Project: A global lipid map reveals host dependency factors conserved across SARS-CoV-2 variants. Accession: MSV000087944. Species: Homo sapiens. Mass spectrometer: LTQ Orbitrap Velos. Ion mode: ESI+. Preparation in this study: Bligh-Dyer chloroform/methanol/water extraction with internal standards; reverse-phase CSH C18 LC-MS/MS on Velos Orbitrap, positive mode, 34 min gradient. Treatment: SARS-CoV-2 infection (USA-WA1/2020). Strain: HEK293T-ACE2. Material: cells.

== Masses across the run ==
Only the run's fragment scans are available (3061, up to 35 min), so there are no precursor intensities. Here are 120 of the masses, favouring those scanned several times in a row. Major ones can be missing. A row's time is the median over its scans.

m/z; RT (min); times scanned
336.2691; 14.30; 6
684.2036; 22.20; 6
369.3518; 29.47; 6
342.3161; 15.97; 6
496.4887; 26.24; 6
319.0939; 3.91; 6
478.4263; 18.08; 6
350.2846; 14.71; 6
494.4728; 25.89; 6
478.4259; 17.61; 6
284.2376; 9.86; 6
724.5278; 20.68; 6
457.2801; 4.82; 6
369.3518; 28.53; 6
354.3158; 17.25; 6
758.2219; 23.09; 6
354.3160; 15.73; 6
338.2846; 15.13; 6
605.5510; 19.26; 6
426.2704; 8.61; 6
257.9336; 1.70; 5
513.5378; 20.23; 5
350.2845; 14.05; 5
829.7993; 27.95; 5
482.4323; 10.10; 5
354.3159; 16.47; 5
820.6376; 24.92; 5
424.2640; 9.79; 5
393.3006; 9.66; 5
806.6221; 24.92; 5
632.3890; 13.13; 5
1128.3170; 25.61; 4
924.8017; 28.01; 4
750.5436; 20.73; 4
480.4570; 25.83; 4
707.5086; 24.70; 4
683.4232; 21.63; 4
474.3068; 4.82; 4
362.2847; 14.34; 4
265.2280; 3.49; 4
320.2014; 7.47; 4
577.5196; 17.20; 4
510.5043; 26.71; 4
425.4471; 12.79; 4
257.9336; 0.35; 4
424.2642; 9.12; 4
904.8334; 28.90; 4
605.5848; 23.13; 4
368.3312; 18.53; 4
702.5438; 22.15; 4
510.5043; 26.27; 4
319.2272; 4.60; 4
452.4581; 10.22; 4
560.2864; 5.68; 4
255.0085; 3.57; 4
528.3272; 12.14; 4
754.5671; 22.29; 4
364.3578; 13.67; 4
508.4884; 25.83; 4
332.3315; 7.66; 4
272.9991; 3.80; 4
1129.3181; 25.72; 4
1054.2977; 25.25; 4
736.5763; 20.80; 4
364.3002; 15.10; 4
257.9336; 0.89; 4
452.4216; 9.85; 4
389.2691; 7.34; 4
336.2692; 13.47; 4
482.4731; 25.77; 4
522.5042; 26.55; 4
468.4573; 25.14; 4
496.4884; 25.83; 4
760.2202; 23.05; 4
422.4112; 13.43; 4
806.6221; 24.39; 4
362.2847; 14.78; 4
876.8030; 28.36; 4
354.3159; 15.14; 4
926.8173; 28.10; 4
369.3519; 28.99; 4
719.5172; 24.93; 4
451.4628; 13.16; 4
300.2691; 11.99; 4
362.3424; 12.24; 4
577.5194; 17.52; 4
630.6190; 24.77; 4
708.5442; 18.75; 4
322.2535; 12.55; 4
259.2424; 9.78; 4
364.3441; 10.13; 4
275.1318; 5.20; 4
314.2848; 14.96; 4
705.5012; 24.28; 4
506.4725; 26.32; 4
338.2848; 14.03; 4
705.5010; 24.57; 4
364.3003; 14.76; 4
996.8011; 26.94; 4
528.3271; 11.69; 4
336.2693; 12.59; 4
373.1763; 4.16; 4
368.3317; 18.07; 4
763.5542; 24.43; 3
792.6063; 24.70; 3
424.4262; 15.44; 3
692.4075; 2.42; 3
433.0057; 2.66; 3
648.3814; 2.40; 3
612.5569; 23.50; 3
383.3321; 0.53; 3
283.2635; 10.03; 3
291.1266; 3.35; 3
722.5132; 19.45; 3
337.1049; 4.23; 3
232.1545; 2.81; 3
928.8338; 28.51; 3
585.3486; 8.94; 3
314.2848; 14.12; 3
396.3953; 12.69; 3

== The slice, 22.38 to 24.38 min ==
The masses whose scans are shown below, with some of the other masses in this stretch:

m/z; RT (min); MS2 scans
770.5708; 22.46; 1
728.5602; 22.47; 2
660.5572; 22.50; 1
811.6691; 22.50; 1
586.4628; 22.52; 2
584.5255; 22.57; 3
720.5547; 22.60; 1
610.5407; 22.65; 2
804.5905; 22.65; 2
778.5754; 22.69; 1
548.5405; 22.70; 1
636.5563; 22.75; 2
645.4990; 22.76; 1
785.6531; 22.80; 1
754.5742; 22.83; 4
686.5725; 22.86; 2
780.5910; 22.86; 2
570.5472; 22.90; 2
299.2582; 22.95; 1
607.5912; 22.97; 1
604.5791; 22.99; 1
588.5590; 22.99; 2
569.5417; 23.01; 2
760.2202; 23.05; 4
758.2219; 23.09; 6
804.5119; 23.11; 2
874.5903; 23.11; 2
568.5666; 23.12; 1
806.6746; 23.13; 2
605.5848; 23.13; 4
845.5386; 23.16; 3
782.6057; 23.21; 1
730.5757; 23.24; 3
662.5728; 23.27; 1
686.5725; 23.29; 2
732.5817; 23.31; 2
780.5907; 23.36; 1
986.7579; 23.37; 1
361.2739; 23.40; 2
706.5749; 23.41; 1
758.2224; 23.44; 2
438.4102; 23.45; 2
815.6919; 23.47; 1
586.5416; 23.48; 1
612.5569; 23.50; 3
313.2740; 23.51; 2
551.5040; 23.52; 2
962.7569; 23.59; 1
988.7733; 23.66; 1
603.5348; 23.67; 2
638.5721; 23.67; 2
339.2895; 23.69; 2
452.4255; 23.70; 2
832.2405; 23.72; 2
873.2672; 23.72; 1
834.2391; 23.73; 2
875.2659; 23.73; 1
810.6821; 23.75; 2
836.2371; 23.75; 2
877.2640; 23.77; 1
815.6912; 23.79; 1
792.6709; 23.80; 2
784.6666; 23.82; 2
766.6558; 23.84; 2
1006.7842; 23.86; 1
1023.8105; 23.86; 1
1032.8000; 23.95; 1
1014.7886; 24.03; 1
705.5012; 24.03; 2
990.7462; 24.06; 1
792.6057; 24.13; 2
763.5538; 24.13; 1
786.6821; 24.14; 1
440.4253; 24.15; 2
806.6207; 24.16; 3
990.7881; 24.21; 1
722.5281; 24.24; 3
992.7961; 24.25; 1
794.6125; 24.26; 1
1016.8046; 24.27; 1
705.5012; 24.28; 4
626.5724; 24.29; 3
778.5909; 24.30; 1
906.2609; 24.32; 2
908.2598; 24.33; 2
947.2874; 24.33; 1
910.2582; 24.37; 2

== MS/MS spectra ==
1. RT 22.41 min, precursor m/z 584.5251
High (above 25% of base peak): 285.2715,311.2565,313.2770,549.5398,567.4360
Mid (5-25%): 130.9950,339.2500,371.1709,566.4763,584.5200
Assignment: Ion formula probably C35H70NO5+. Much of the strong signal is not assigned to this ion.

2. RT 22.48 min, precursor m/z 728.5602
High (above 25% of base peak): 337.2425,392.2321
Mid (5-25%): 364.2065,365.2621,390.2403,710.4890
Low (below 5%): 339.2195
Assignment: Ion formula probably C41H79NO7P+. Estimated probability 0.64.
Assigned peaks:
  m/z 390.2403 C19H37NO5P+

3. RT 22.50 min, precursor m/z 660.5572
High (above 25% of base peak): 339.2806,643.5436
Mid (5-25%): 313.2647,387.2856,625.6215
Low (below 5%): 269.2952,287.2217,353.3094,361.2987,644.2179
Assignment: Ion formula C41H74NO5+; adduct and structure open. A better scan would help confirm this. Much of the strong signal is not assigned to this ion.

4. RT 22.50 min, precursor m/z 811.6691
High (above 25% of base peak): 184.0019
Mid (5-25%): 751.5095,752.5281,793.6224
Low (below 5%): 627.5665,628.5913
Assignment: Tentatively the lipid SM 42:3;O2 (C47H91N2O6P, [M+H]+). A better scan would help confirm this. Estimated probability 0.67.
Assigned peaks:
  m/z 184.0019 C3H7NO6P+

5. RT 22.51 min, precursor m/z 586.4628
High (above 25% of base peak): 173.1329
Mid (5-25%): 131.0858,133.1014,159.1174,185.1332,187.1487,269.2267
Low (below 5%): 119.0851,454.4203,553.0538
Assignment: [M+NH4]+ of C40H56O2; best candidate, uncertain: Lutein, CC(C=CC=C(C)C=CC1=C(C)CC(O)CC1(C)C)=CC=CC=C(C)C=CC=C(C)C=CC1C(C)=CC(O)CC1(C)C. Estimated probability 0.56. Likely class: Prenol lipids.
Possible structures for C40H56O2 [M+NH4]+ (probability):
  Lutein, CC(C=CC=C(C)C=CC1=C(C)CC(O)CC1(C)C)=CC=CC=C(C)C=CC=C(C)C=CC1C(C)=CC(O)CC1(C)C (56%)
  Lactucaxanthin, CC(C=CC=C(C)C=CC1C(C)=CC(O)CC1(C)C)=CC=CC=C(C)C=CC=C(C)C=CC1C(C)=CC(O)CC1(C)C (4%)
  none of these (40%)
Assigned peaks:
  m/z 269.2267 C20H29+
  m/z 187.1487 C14H19+
  m/z 185.1332 C14H17+
  m/z 173.1329 C13H17+
  m/z 159.1174 C12H15+
  m/z 133.1014 C10H13+
  m/z 131.0858 C10H11+

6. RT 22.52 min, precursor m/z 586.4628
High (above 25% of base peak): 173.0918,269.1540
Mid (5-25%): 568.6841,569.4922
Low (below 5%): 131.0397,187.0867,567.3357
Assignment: [M+NH4]+ of C40H56O2; best candidate, uncertain: Lutein, CC(C=CC=C(C)C=CC1=C(C)CC(O)CC1(C)C)=CC=CC=C(C)C=CC=C(C)C=CC1C(C)=CC(O)CC1(C)C. A better scan would help confirm this. Estimated probability 0.52.
Possible structures for C40H56O2 [M+NH4]+ (probability):
  Lutein, CC(C=CC=C(C)C=CC1=C(C)CC(O)CC1(C)C)=CC=CC=C(C)C=CC=C(C)C=CC1C(C)=CC(O)CC1(C)C (52%)
  Lactucaxanthin, CC(C=CC=C(C)C=CC1C(C)=CC(O)CC1(C)C)=CC=CC=C(C)C=CC=C(C)C=CC1C(C)=CC(O)CC1(C)C (3%)
  none of these (45%)
Assigned peaks:
  m/z 269.1540 C18H21O2+

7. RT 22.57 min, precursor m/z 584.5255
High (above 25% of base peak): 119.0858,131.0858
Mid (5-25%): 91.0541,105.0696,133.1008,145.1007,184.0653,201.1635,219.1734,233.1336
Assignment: Ion formula probably C35H70NO5+. Estimated probability 0.53.
Assigned peaks:
  m/z 201.1635 C15H21+
  m/z 145.1007 C11H13+
  m/z 133.1008 C10H13+
  m/z 131.0858 C10H11+
  m/z 119.0858 C9H11+
  m/z 105.0696 C8H9+
  m/z 91.0541 C7H7+

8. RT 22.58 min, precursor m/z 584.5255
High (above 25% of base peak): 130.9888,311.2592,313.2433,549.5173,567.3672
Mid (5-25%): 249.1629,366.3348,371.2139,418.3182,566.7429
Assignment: Ion formula probably C35H70NO5+. Much of the strong signal is not assigned to this ion.

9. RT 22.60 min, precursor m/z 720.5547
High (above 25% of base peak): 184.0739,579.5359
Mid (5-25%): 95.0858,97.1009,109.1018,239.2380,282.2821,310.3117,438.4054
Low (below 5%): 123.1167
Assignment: Ion formula C39H79NO8P+; adduct and structure open. Estimated probability 1.00.
Assigned peaks:
  m/z 579.5359 C37H71O4+
  m/z 310.3117 C20H40NO+
  m/z 239.2380 C16H31O+
  m/z 184.0739 C5H15NO4P+
  m/z 123.1167 C9H15+
  m/z 109.1018 C8H13+
  m/z 97.1009 C7H13+
  m/z 95.0858 C7H11+

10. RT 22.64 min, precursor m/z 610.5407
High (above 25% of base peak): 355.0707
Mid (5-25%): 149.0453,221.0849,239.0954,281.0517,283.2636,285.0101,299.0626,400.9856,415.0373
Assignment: Reads as siloxane background ion. Estimated probability 0.95.

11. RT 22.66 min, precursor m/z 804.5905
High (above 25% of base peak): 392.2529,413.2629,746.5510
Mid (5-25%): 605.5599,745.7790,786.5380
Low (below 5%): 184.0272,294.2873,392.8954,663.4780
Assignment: Ion formula C47H83NO7P+; adduct and structure open. A better scan would help confirm this.

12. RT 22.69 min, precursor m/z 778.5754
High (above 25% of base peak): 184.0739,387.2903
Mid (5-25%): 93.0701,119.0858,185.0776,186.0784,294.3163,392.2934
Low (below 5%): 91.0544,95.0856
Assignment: Ion formula probably C45H81NO7P+. This ion alone may not settle the call. Estimated probability 0.87.
Assigned peaks:
  m/z 392.2934 C20H43NO4P+
  m/z 387.2903 C25H39O3+
  m/z 294.3163 C20H40N+
  m/z 184.0739 C5H15NO4P+
  m/z 119.0858 C9H11+
  m/z 95.0856 C7H11+
  m/z 93.0701 C7H9+

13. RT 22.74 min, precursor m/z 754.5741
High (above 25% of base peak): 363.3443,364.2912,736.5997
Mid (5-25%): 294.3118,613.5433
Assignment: Ion formula probably C43H81NO7P+. Much of the strong signal is not assigned to this ion.

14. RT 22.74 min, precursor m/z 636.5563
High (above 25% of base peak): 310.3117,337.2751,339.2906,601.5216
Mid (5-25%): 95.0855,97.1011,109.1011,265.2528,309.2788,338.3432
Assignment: Ion formula probably C39H74NO5+. A better scan would help confirm this. Estimated probability 0.79.
Assigned peaks:
  m/z 601.5216 C39H69O4+ (loss of H2O + NH3)
  m/z 339.2906 C21H39O3+
  m/z 338.3432 C22H44NO+
  m/z 337.2751 C21H37O3+
  m/z 310.3117 C20H40NO+
  m/z 309.2788 C20H37O2+
  m/z 265.2528 C18H33O+
  m/z 109.1011 C8H13+
  m/z 97.1011 C7H13+
  m/z 95.0855 C7H11+

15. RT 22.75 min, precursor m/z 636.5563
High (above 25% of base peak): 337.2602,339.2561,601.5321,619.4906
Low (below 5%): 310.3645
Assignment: Ion formula C39H74NO5+; adduct and structure open. Much of the strong signal is not assigned to this ion.

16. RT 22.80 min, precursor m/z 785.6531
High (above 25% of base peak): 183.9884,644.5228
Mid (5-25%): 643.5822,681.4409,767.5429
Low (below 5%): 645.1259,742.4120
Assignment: Ion formula probably C45H90N2O6P+.

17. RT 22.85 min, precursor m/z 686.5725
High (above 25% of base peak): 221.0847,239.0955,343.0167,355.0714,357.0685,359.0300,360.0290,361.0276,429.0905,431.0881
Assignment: Ion formula C43H76NO5+; adduct and structure open.

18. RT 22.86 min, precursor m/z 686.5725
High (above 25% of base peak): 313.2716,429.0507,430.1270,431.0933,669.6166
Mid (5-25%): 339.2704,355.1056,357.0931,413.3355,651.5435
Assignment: Ion formula probably C43H76NO5+. Much of the strong signal is not assigned to this ion.

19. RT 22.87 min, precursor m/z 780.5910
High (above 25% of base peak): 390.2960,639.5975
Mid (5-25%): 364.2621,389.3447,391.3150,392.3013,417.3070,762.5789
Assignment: Ion formula probably C45H83NO7P+. Estimated probability 0.84.
Assigned peaks:
  m/z 762.5789 C45H81NO6P+ (loss of H2O)
  m/z 639.5975 C43H77NO2+•
  m/z 364.2621 C18H39NO4P+

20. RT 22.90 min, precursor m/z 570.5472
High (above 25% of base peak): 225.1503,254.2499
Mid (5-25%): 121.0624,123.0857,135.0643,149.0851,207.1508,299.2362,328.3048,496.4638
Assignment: Ion formula probably C35H72NO4+. A better scan would help confirm this.

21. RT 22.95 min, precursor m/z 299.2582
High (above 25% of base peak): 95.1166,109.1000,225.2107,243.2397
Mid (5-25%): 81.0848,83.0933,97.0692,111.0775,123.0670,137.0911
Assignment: Ion formula probably C18H35O3+. A better scan would help confirm this. Much of the strong signal is not assigned to this ion.

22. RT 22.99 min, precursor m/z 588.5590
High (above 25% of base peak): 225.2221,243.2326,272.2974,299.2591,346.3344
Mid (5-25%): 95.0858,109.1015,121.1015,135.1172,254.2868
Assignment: Small ions: 135.1172 C10H15+, 121.1015 C9H13+, 109.1015 C8H13+, 95.0858 C7H11+. Formula: undetermined. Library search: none.

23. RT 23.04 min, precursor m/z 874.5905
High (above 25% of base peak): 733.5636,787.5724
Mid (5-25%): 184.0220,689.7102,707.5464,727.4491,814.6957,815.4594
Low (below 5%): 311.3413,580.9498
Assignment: Ion formula probably C48H86NNaO9P+. This ion alone may not settle the call.

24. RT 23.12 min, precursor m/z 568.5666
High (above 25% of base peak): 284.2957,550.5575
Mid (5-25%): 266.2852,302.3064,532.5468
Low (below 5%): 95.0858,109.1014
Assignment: [M+H]+ of Cer 36:0;O2, C36H73NO3; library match, given at the level the spectrum supports. Only the total of carbons and double bonds is known.
Assigned peaks:
  m/z 550.5575 C36H72NO2+ (loss of H2O)
  m/z 532.5468 C36H70NO+ (loss of 2 H2O)
  m/z 302.3064 C18H40NO2+
  m/z 284.2957 C18H38NO+
  m/z 266.2852 C18H36N+
  m/z 109.1014 C8H13+
  m/z 95.0858 C7H11+

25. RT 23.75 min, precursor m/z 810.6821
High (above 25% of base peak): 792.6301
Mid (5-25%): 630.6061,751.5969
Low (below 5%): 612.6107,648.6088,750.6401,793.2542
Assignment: Ion formula probably C48H92NO8+. Much of the strong signal is not assigned to this ion.

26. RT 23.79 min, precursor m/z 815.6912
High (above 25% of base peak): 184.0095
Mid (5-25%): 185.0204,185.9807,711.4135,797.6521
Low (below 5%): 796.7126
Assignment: Ion formula probably C47H94N2O6P+. What was isolated is the M+2 isotope of that ion.

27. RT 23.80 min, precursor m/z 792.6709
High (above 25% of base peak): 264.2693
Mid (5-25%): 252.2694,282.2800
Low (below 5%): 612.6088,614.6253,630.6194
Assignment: Probably HexCer 42:2;O2, C48H91NO8, as [M+H-H2O]+. Estimated probability 0.82.
Assigned peaks:
  m/z 614.6253 C42H80NO+
  m/z 282.2800 C18H36NO+
  m/z 264.2693 C18H34N+
  m/z 252.2694 C17H34N+

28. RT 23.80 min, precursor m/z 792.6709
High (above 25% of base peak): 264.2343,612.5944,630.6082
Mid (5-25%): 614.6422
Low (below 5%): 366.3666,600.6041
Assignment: Ion formula probably C48H90NO7+. A better scan would help confirm this.

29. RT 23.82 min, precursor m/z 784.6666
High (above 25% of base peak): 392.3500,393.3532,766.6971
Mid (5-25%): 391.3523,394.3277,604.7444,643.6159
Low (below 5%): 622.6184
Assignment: Ion formula probably C46H90NO8+. Much of the strong signal is not assigned to this ion.

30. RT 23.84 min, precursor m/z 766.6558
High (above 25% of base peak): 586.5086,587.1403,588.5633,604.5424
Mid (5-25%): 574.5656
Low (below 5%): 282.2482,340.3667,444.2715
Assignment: Ion formula C46H88NO7+; adduct and structure open. A better scan would help confirm this.

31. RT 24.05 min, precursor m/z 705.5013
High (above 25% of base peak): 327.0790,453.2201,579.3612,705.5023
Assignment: Candidate ion formulas, none certain: C45H70O4P+ 0.27. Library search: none.

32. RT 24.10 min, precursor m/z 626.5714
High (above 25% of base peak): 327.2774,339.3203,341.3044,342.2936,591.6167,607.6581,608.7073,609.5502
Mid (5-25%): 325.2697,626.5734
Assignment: Ion formula probably C38H76NO5+. Much of the strong signal is not assigned to this ion.

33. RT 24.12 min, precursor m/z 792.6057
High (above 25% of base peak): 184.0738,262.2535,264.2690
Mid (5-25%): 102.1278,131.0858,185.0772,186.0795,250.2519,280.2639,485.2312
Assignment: Small ions: 131.0858 C10H11+, 102.1278 C6H16N+. Formula: undetermined. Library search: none.

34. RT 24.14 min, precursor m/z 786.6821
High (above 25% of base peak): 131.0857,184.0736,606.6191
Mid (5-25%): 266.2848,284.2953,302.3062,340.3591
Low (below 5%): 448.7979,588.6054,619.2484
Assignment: Mass differences fit C6H12O6 to 606.6191. Small ions: 131.0857 C10H11+. Formula: undetermined. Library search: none.

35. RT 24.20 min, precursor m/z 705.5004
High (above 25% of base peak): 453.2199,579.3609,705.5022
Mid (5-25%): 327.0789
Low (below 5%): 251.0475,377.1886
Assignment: Candidate ion formulas, none certain: C45H70O4P+ 0.14. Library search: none.

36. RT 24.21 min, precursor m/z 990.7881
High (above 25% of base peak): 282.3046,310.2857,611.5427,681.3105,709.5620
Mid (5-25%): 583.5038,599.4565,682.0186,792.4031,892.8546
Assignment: Ion formula probably C59H109NO8P+. A better scan would help confirm this.

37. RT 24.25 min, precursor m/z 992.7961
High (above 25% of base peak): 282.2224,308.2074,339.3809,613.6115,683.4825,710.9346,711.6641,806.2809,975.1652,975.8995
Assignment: Ion formula probably C59H109NO8P+. What was isolated is the M+2 isotope of that ion.

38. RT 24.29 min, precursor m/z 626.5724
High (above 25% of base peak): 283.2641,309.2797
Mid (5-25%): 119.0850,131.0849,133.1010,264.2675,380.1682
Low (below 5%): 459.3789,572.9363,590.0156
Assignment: Ion formula probably C38H76NO5+.
Assigned peaks:
  m/z 309.2797 C20H37O2+
  m/z 283.2641 C18H35O2+
  m/z 133.1010 C10H13+
  m/z 131.0849 C10H11+
  m/z 119.0850 C9H11+

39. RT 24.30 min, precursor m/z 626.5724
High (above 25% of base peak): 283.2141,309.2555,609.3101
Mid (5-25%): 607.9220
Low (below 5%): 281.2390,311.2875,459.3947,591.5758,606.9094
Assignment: Ion formula probably C38H76NO5+. A better scan would help confirm this.

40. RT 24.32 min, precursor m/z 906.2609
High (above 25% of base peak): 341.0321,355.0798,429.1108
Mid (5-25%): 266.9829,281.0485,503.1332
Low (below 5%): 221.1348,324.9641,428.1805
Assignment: Reads as siloxane background ion. A better scan would help confirm this. Estimated probability 0.93.

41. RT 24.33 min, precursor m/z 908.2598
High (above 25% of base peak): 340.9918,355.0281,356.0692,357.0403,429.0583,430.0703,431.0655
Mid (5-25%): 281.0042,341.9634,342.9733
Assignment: Reads as siloxane background ion. A better scan would help confirm this. Estimated probability 0.93.

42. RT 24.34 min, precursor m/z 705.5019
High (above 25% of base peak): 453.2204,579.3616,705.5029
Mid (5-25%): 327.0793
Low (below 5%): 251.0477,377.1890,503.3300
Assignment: Candidate ion formulas, none certain: C45H70O4P+ 0.25. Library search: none.

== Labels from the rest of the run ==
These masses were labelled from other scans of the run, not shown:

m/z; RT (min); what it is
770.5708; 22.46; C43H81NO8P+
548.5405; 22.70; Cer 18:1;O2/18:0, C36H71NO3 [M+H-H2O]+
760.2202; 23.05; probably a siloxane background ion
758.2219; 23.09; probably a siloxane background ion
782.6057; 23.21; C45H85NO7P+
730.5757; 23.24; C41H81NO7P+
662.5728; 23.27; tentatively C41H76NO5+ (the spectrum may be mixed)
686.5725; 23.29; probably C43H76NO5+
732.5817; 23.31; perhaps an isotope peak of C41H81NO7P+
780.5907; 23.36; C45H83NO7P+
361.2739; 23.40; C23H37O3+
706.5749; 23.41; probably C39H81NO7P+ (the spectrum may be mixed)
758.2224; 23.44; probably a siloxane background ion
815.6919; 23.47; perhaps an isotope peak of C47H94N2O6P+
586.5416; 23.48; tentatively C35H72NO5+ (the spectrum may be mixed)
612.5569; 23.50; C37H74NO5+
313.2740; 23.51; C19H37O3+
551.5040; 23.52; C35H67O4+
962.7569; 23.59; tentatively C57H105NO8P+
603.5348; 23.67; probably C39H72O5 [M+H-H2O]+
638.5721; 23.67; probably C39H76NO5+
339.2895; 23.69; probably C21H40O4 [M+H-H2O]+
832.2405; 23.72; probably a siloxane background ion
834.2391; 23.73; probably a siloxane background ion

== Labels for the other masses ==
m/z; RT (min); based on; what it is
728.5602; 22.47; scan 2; tentatively C41H79NO7P+
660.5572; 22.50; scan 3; probably C41H74NO5+ (the spectrum may be mixed)
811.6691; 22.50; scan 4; tentatively SM 42:3;O2, C47H91N2O6P [M+H]+
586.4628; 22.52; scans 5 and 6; tentatively Lutein, C40H56O2 [M+NH4]+
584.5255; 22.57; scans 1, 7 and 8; tentatively C35H70NO5+ (the spectrum may be mixed)
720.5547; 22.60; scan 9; C39H79NO8P+
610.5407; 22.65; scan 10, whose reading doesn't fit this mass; no label
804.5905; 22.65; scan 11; probably C47H83NO7P+
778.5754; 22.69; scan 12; tentatively C45H81NO7P+
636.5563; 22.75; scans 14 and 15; tentatively C39H74NO5+
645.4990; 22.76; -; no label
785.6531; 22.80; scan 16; tentatively C45H90N2O6P+
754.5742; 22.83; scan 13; tentatively C43H81NO7P+ (the spectrum may be mixed)
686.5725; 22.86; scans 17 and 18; probably C43H76NO5+
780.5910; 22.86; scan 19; tentatively C45H83NO7P+
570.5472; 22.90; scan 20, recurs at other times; tentatively C35H72NO4+ (perhaps background, or a peak's tail)
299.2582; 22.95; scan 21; tentatively C18H35O3+ (the spectrum may be mixed)
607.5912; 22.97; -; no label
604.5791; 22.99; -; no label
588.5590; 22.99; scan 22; no label
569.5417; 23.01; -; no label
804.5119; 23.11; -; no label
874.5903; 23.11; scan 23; tentatively C48H86NNaO9P+
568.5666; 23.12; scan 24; putatively Cer 36:0;O2, C36H73NO3 [M+H]+
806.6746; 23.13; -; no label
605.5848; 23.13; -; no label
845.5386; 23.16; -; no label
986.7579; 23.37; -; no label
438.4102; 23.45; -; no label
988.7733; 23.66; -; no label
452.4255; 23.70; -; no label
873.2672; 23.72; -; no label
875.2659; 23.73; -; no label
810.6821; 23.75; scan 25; tentatively C48H92NO8+ (the spectrum may be mixed)
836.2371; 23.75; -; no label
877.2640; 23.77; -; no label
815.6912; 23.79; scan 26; perhaps an isotope peak of C47H94N2O6P+
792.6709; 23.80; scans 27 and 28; likely HexCer 42:2;O2, C48H91NO8 [M+H-H2O]+
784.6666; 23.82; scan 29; tentatively C46H90NO8+ (the spectrum may be mixed)
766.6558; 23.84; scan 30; probably C46H88NO7+
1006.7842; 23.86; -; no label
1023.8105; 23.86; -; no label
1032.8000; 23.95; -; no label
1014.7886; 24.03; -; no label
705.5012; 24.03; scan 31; no label
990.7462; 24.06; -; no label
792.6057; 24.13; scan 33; no label
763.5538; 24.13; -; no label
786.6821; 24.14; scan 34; no label
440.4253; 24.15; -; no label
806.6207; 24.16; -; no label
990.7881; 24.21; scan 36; tentatively C59H109NO8P+
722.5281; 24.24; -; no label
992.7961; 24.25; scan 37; perhaps an isotope peak of C59H109NO8P+
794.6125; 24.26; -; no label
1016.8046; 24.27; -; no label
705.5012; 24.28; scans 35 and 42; no label
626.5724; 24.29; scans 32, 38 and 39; tentatively C38H76NO5+ (the spectrum may be mixed)
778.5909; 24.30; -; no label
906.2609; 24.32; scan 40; probably a siloxane background ion
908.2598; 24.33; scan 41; probably a siloxane background ion
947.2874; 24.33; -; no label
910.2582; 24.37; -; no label